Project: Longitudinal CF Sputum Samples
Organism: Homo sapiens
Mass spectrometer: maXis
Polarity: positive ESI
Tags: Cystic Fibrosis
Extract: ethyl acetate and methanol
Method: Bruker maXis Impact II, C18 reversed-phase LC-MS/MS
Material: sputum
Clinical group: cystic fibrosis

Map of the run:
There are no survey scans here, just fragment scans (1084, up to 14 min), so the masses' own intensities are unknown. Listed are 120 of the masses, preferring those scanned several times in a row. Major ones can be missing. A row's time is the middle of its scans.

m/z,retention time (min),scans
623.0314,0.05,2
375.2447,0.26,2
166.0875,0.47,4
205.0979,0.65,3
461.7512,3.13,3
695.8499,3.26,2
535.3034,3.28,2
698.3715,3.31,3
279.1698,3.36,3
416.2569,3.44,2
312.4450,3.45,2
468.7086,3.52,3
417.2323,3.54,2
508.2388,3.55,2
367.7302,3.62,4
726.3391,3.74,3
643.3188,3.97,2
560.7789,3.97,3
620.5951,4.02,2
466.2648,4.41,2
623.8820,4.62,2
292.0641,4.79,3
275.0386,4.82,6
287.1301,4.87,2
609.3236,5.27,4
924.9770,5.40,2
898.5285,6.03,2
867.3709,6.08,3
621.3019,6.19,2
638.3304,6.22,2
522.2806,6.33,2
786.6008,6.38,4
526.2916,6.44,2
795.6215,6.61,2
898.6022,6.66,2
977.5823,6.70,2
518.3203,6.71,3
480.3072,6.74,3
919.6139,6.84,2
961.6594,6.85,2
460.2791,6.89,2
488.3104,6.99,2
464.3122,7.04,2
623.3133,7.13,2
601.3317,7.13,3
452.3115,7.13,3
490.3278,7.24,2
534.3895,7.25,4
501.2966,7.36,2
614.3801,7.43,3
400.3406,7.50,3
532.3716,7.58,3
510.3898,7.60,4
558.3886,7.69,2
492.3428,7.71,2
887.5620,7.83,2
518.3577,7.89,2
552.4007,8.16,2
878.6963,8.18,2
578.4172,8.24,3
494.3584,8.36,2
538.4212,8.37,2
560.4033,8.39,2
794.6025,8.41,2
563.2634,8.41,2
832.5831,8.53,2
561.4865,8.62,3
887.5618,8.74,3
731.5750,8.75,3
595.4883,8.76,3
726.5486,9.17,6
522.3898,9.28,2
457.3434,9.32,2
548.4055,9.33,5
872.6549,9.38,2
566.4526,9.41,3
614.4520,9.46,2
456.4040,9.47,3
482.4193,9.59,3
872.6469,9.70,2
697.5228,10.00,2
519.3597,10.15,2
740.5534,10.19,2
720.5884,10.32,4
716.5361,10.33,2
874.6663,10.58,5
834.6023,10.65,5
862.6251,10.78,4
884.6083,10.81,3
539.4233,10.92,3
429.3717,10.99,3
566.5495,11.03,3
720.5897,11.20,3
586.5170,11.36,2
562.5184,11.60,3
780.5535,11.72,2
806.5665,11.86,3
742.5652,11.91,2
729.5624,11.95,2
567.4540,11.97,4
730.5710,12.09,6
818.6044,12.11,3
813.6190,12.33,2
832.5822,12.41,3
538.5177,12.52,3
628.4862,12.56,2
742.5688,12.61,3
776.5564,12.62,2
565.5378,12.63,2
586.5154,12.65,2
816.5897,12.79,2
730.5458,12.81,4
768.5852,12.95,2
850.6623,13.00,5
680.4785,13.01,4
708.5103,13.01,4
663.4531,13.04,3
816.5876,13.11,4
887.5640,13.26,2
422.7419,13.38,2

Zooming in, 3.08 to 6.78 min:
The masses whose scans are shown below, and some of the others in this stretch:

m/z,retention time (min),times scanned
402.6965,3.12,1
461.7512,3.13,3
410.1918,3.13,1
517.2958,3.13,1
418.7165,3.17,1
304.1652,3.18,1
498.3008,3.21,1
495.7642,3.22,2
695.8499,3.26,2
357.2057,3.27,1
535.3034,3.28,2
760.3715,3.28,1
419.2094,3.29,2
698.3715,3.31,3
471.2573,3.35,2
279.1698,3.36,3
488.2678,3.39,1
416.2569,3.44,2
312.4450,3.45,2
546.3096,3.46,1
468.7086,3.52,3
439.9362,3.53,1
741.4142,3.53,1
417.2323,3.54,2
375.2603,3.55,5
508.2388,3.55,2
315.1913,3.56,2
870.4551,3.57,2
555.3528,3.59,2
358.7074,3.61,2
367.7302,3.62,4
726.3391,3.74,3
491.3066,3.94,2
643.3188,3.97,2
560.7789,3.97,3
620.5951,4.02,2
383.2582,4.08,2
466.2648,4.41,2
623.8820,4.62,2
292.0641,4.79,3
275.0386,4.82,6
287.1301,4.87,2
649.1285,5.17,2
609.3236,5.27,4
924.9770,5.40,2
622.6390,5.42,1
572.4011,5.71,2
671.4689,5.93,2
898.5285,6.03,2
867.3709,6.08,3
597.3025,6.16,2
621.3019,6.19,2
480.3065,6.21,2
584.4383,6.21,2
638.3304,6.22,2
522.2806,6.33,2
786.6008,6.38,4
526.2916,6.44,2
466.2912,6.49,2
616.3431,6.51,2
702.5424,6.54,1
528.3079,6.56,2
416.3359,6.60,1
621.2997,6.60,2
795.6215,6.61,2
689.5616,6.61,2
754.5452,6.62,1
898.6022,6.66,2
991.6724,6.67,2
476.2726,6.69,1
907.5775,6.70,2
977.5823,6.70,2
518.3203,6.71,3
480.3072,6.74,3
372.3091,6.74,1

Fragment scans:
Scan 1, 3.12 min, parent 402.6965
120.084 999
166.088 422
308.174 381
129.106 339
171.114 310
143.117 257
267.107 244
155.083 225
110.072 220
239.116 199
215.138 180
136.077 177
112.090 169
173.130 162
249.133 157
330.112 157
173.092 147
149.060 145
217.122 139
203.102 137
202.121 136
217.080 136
Low-mass fragments fit 136.077 C8H10NO+.

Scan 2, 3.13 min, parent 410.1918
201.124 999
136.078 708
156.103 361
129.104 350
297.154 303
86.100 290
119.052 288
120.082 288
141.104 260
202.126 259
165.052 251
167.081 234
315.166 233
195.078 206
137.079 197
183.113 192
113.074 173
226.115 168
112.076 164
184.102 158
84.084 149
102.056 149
Tentative composition C19H28N3O7+.

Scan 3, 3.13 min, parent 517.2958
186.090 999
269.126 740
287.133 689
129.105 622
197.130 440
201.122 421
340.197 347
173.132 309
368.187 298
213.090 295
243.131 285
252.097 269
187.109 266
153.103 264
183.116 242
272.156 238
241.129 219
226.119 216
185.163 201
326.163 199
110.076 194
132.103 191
C22H41N6O8+; most likely C22H40N6O8 as [M+H]+. No structure assigned. A better scan would help confirm this. Estimated probability 0.82.
Peak assignments:
272.156 C7H22N5O6+
252.097 C11H14N3O4+
243.131 C6H19N4O6+
226.119 C10H16N3O3+
213.090 C14H13O2+
186.090 C12H12NO+
183.116 C14H15+
173.132 C13H17+
153.103 C8H13N2O+

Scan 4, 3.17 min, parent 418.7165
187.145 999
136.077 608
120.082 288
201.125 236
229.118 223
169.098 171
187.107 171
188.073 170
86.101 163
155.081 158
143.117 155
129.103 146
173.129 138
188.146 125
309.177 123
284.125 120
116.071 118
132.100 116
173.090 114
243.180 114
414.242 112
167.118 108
Low-mass fragments fit 116.071 C5H10NO2+.

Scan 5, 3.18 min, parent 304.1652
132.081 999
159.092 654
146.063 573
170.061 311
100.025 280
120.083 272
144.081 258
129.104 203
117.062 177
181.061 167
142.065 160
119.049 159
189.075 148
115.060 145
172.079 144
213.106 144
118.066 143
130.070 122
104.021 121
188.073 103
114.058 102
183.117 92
C16H22N3O3+; most likely C16H21N3O3 as [M+H]+. No structure assigned. Estimated probability 0.79.
Structure candidates for C16H21N3O3 [M+H]+, most likely first:
tryptophylvaline, CC(C)C(NC(=O)C(N)Cc1c[nH]c2ccccc12)C(=O)O 15%
2-(2-aminopentanoylamino)-3-(1H-indol-3-yl)propanoic acid, CCCC(N)C(=O)NC(Cc1c[nH]c2ccccc12)C(=O)O 10%
Val-trp, CC(C)C(N)C(=O)NC(Cc1c[nH]c2ccccc12)C(=O)O 8%
not listed 67%
Peak assignments:
183.117 C14H15+
181.061 C8H9N2O3+
170.061 C11H8NO+
159.092 C10H11N2+
144.081 C10H10N+
142.065 C10H8N+
132.081 C9H10N+
119.049 C8H7O+

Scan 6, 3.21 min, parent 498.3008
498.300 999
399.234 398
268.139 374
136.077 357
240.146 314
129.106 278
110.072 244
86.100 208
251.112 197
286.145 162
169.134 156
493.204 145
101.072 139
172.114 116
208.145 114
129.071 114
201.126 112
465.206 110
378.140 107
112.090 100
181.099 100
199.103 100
C22H40N7O6+; most likely C22H39N7O6 as [M+H]+. No structure assigned. A better scan would help confirm this. Estimated probability 0.88.
Structure candidates for C22H39N7O6 [M+H]+, most likely first:
CC(C)CC(NC(=O)C(CCCNC(=N)N)NC(=O)C1CCC(=O)N1)C(=O)NC(C(=O)O)C(C)C (in silico) 10%
CCC(C)C(NC(=O)C(CCCNC(=N)N)NC(=O)C1CCC(=O)N1)C(=O)NC(C(=O)O)C(C)C (in silico) 4%
not listed 86%
Peak assignments:
498.300 precursor
399.234 C17H31N6O5+
268.139 C11H18N5O3+
240.146 C10H18N5O2+
199.103 C4H15N4O5+
169.134 C9H17N2O+
129.071 C10H9+
101.072 C4H9N2O+

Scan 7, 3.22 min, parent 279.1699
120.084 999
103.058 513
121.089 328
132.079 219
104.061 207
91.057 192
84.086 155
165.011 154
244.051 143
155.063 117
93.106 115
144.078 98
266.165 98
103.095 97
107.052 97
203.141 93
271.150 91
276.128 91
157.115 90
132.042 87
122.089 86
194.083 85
The ion is C15H23N2O3+. Some main peaks are unassigned, so the spectrum may be mixed.

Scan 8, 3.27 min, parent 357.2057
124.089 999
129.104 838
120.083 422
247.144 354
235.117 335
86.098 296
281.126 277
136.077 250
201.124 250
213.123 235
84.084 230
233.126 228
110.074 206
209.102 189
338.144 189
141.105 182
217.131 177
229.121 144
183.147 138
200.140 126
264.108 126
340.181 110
Mass differences fit NH3 to 340.181.

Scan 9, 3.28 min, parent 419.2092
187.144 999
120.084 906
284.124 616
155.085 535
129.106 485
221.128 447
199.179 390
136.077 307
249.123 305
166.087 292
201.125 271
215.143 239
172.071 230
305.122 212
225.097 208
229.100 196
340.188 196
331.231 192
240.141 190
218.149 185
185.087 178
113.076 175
Low-mass fragments fit 136.077 C8H10NO+.

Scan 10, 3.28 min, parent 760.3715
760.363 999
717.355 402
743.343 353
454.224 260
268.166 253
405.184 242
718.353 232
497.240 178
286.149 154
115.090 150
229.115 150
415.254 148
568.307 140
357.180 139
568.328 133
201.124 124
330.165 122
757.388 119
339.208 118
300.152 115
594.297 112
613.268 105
Mass differences fit NH3 to 743.343.

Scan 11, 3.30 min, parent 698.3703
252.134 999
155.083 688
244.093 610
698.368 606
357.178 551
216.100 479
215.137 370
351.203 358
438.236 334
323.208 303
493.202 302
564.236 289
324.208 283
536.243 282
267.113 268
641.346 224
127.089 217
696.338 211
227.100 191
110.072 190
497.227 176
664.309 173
Tentative composition C31H52N7O11+. A better scan would help confirm this. Estimated probability 0.74.
Peak assignments:
698.368 precursor
641.346 C29H49N6O10+
497.227 C22H33N4O9+
493.202 C21H29N6O8+
324.208 C20H26N3O+
267.113 C16H15N2O2+
252.134 C12H18N3O3+
110.072 C5H8N3+

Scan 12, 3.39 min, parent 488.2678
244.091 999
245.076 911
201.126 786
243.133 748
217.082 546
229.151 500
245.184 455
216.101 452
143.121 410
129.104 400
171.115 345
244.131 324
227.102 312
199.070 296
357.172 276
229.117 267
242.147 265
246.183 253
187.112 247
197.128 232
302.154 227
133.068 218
C21H38N5O8+; most likely C21H37N5O8 as [M+H]+. No structure assigned. Estimated probability 0.85.
Peak assignments:
302.154 C9H24N3O8+
245.076 C9H13N2O6+
244.091 C9H14N3O5+
243.133 C11H19N2O4+
242.147 C6H20N5O5+
229.117 C10H17N2O4+
227.102 C10H15N2O4+
217.082 C8H13N2O5+
216.101 C13H14NO2+
197.128 C10H17N2O2+
187.112 C13H15O+

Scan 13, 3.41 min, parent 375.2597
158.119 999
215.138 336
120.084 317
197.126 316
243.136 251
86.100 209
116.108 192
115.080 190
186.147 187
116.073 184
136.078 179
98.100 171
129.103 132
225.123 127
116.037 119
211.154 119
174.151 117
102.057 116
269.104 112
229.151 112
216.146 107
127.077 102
Low-mass fragments fit 116.108 C6H14NO+.

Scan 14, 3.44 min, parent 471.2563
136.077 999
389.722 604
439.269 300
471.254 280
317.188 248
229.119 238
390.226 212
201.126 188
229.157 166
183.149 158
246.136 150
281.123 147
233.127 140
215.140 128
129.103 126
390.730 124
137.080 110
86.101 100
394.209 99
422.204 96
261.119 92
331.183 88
Tentative composition C20H35N6O7+. The call may need more than this one scan.

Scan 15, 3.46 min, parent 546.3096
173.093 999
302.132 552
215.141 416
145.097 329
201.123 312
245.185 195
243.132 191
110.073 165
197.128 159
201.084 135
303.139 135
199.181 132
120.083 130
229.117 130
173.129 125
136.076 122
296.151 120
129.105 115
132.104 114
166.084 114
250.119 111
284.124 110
Tentative composition C24H44N5O9+. Estimated probability 0.65.
Peak assignments:
303.139 C9H23N2O9+
284.124 C12H18N3O5+
250.119 C12H16N3O3+
245.185 C12H25N2O3+
215.141 C10H19N2O3+
201.123 C9H17N2O3+
199.181 C11H23N2O+
197.128 C10H17N2O2+
173.129 C8H17N2O2+
173.093 C7H13N2O3+
145.097 C6H13N2O2+
136.076 C8H10NO+

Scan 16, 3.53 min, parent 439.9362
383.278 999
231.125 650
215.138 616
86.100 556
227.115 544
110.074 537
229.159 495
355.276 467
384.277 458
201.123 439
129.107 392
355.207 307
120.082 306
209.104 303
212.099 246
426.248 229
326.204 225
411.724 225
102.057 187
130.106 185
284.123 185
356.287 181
Low-mass fragments fit 120.082 C8H10N+.

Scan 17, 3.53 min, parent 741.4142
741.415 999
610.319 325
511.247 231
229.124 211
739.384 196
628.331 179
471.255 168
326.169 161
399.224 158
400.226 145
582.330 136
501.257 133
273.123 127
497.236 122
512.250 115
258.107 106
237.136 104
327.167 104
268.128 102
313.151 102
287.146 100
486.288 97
Unknown.

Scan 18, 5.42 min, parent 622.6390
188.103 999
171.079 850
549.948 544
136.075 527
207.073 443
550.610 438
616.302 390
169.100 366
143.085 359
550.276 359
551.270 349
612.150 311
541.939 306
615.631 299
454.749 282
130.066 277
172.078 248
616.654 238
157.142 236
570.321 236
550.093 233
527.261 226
Low-mass fragments fit 143.085 C11H11+, 130.066 C9H8N+.

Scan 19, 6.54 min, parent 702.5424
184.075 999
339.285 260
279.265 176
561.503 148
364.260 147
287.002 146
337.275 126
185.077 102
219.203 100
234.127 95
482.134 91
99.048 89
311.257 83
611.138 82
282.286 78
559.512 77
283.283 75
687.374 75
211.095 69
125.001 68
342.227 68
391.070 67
Tentative composition C39H77NO7P+. Estimated probability 0.82. Likely class: Glycerophospholipids.
Peak assignments:
559.512 C37H67O3+
337.275 C21H37O3+
311.257 C19H35O3+
211.095 C11H15O4+
125.001 C2H6O4P+

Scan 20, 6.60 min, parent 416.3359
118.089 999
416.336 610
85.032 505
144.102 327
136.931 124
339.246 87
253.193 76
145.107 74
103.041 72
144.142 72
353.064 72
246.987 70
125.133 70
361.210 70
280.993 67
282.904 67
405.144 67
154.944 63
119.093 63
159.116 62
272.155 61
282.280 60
Tentative composition C23H46NO5+. A better scan would help confirm this. Some main peaks are unassigned, so the spectrum may be mixed.

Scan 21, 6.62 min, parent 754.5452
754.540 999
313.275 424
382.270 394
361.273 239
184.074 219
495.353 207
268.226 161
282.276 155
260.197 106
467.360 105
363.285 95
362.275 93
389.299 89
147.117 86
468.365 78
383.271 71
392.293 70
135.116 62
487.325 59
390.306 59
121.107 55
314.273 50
Low-mass fragments fit 147.117 C11H15+.

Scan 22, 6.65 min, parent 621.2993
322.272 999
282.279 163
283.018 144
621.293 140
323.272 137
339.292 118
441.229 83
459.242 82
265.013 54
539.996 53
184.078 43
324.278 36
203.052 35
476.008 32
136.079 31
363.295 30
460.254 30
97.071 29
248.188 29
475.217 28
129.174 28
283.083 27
Tentative composition C27H51NaO12P+. Another ion of the same compound would help confirm this. Some main peaks are unassigned, so the spectrum may be mixed.

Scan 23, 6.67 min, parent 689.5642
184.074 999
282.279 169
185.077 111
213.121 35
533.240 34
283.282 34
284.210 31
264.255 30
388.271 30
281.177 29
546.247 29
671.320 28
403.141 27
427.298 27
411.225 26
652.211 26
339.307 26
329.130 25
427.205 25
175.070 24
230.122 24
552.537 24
Formula candidates: C38H77N2O8+ 0.10.

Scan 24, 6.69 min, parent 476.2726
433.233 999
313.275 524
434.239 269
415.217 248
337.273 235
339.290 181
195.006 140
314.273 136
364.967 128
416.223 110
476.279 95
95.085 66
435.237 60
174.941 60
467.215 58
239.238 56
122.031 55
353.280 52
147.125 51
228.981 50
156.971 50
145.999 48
A weak lead: LPE 16:0, C21H44NO7P, [M+Na]+. Estimated probability 0.63.
Peak assignments:
476.279 precursor
433.233 C19H39NaO7P+
353.280 C18H42O4P+
313.275 C19H37O3+
239.238 C16H31O+
95.085 C7H11+

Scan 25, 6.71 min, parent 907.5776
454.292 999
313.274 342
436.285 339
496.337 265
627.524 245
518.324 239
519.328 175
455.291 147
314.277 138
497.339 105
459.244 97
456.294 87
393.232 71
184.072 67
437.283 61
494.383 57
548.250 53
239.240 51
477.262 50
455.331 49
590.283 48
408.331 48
Elutes with scan 24, and together they fit one molecule, C21H44NO7P, as [M+Na]+ there and [2M+H]+ here. So this ion is probably C42H89N2O14P2+.
Peak assignments:
590.283 C24H50NO11P2+
494.383 C29H52NO5+
408.331 C21H46NO6+
313.274 C19H37O3+

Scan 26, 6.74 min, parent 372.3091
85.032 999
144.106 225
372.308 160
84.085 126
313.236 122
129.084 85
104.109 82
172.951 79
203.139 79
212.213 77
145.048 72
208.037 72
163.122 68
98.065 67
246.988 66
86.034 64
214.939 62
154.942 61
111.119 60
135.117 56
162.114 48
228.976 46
The ion is C21H42NO4+. Some main peaks are unassigned, so the spectrum may be mixed.

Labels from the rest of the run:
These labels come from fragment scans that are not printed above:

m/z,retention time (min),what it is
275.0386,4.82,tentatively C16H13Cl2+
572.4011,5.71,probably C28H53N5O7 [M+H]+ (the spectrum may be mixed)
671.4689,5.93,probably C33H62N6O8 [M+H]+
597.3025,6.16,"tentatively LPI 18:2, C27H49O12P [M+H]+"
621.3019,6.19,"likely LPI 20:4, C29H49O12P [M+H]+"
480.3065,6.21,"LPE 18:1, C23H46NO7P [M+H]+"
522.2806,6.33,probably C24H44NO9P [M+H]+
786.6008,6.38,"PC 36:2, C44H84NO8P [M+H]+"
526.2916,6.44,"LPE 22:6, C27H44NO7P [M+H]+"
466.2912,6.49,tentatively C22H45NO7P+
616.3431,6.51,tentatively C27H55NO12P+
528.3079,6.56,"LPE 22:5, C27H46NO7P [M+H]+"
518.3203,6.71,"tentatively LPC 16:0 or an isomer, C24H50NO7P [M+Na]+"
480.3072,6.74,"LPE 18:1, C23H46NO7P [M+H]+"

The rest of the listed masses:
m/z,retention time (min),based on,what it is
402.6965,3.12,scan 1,unknown
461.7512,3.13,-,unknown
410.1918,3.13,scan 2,tentatively C19H28N3O7+
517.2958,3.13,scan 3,probably C22H40N6O8 [M+H]+
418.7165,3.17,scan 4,unknown
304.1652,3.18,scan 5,probably C16H21N3O3 [M+H]+
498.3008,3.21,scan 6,probably C22H39N7O6 [M+H]+
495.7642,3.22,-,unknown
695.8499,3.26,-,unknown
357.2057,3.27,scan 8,unknown
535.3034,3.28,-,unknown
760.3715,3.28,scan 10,unknown
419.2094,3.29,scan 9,unknown
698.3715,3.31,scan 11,tentatively C31H52N7O11+
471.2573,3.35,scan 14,tentatively C20H35N6O7+
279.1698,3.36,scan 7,probably C15H23N2O3+ (the spectrum may be mixed)
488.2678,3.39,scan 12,probably C21H37N5O8 [M+H]+
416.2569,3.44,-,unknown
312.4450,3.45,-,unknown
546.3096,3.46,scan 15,tentatively C24H44N5O9+
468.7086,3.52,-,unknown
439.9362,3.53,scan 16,unknown
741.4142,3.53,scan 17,unknown
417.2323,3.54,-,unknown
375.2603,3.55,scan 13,unknown
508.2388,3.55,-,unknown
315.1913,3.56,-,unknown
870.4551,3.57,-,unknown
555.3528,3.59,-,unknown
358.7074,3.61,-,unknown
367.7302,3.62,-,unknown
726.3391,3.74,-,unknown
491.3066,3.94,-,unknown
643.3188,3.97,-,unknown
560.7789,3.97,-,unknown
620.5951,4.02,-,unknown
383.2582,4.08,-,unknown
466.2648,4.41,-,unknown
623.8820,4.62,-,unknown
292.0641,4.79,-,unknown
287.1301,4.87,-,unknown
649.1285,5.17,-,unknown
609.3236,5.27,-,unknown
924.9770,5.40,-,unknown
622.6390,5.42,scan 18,unknown
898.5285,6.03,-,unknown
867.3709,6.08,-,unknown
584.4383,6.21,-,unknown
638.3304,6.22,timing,probably [M+NH4]+ of the molecule that gives 621.3019 (likely LPI 20:4)
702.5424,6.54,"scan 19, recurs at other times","tentatively C39H77NO7P+ (perhaps background, or a peak's tail)"
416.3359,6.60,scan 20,tentatively C23H46NO5+ (the spectrum may be mixed)
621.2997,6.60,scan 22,tentatively C27H51NaO12P+ (the spectrum may be mixed)
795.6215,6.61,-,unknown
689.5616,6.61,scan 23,unknown
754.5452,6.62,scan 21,unknown
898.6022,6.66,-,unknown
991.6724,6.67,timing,probably [2M+H]+ of the molecule that gives 518.3203 (tentatively LPC 16:0 or an isomer)
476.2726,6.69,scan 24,"tentatively LPE 16:0, C21H44NO7P [M+Na]+"
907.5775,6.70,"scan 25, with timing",probably [2M+H]+ of the molecule that gives 476.2726 (tentatively LPE 16:0)
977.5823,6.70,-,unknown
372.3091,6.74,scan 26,probably C21H42NO4+ (the spectrum may be mixed)

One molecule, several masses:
- At 6.19 min, 2 masses probably come from one molecule, likely LPI 20:4 (C29H49O12P): 621.3019 [M+H]+ and 638.3304 [M+NH4]+.
- At 6.69 min, 2 masses probably come from one molecule, tentatively LPE 16:0 (C21H44NO7P): 476.2726 [M+Na]+ and 907.5775 [2M+H]+.
- At 6.71 min, 2 masses probably come from one molecule, tentatively LPC 16:0 or an isomer (C24H50NO7P): 518.3203 [M+Na]+ and 991.6724 [2M+H]+.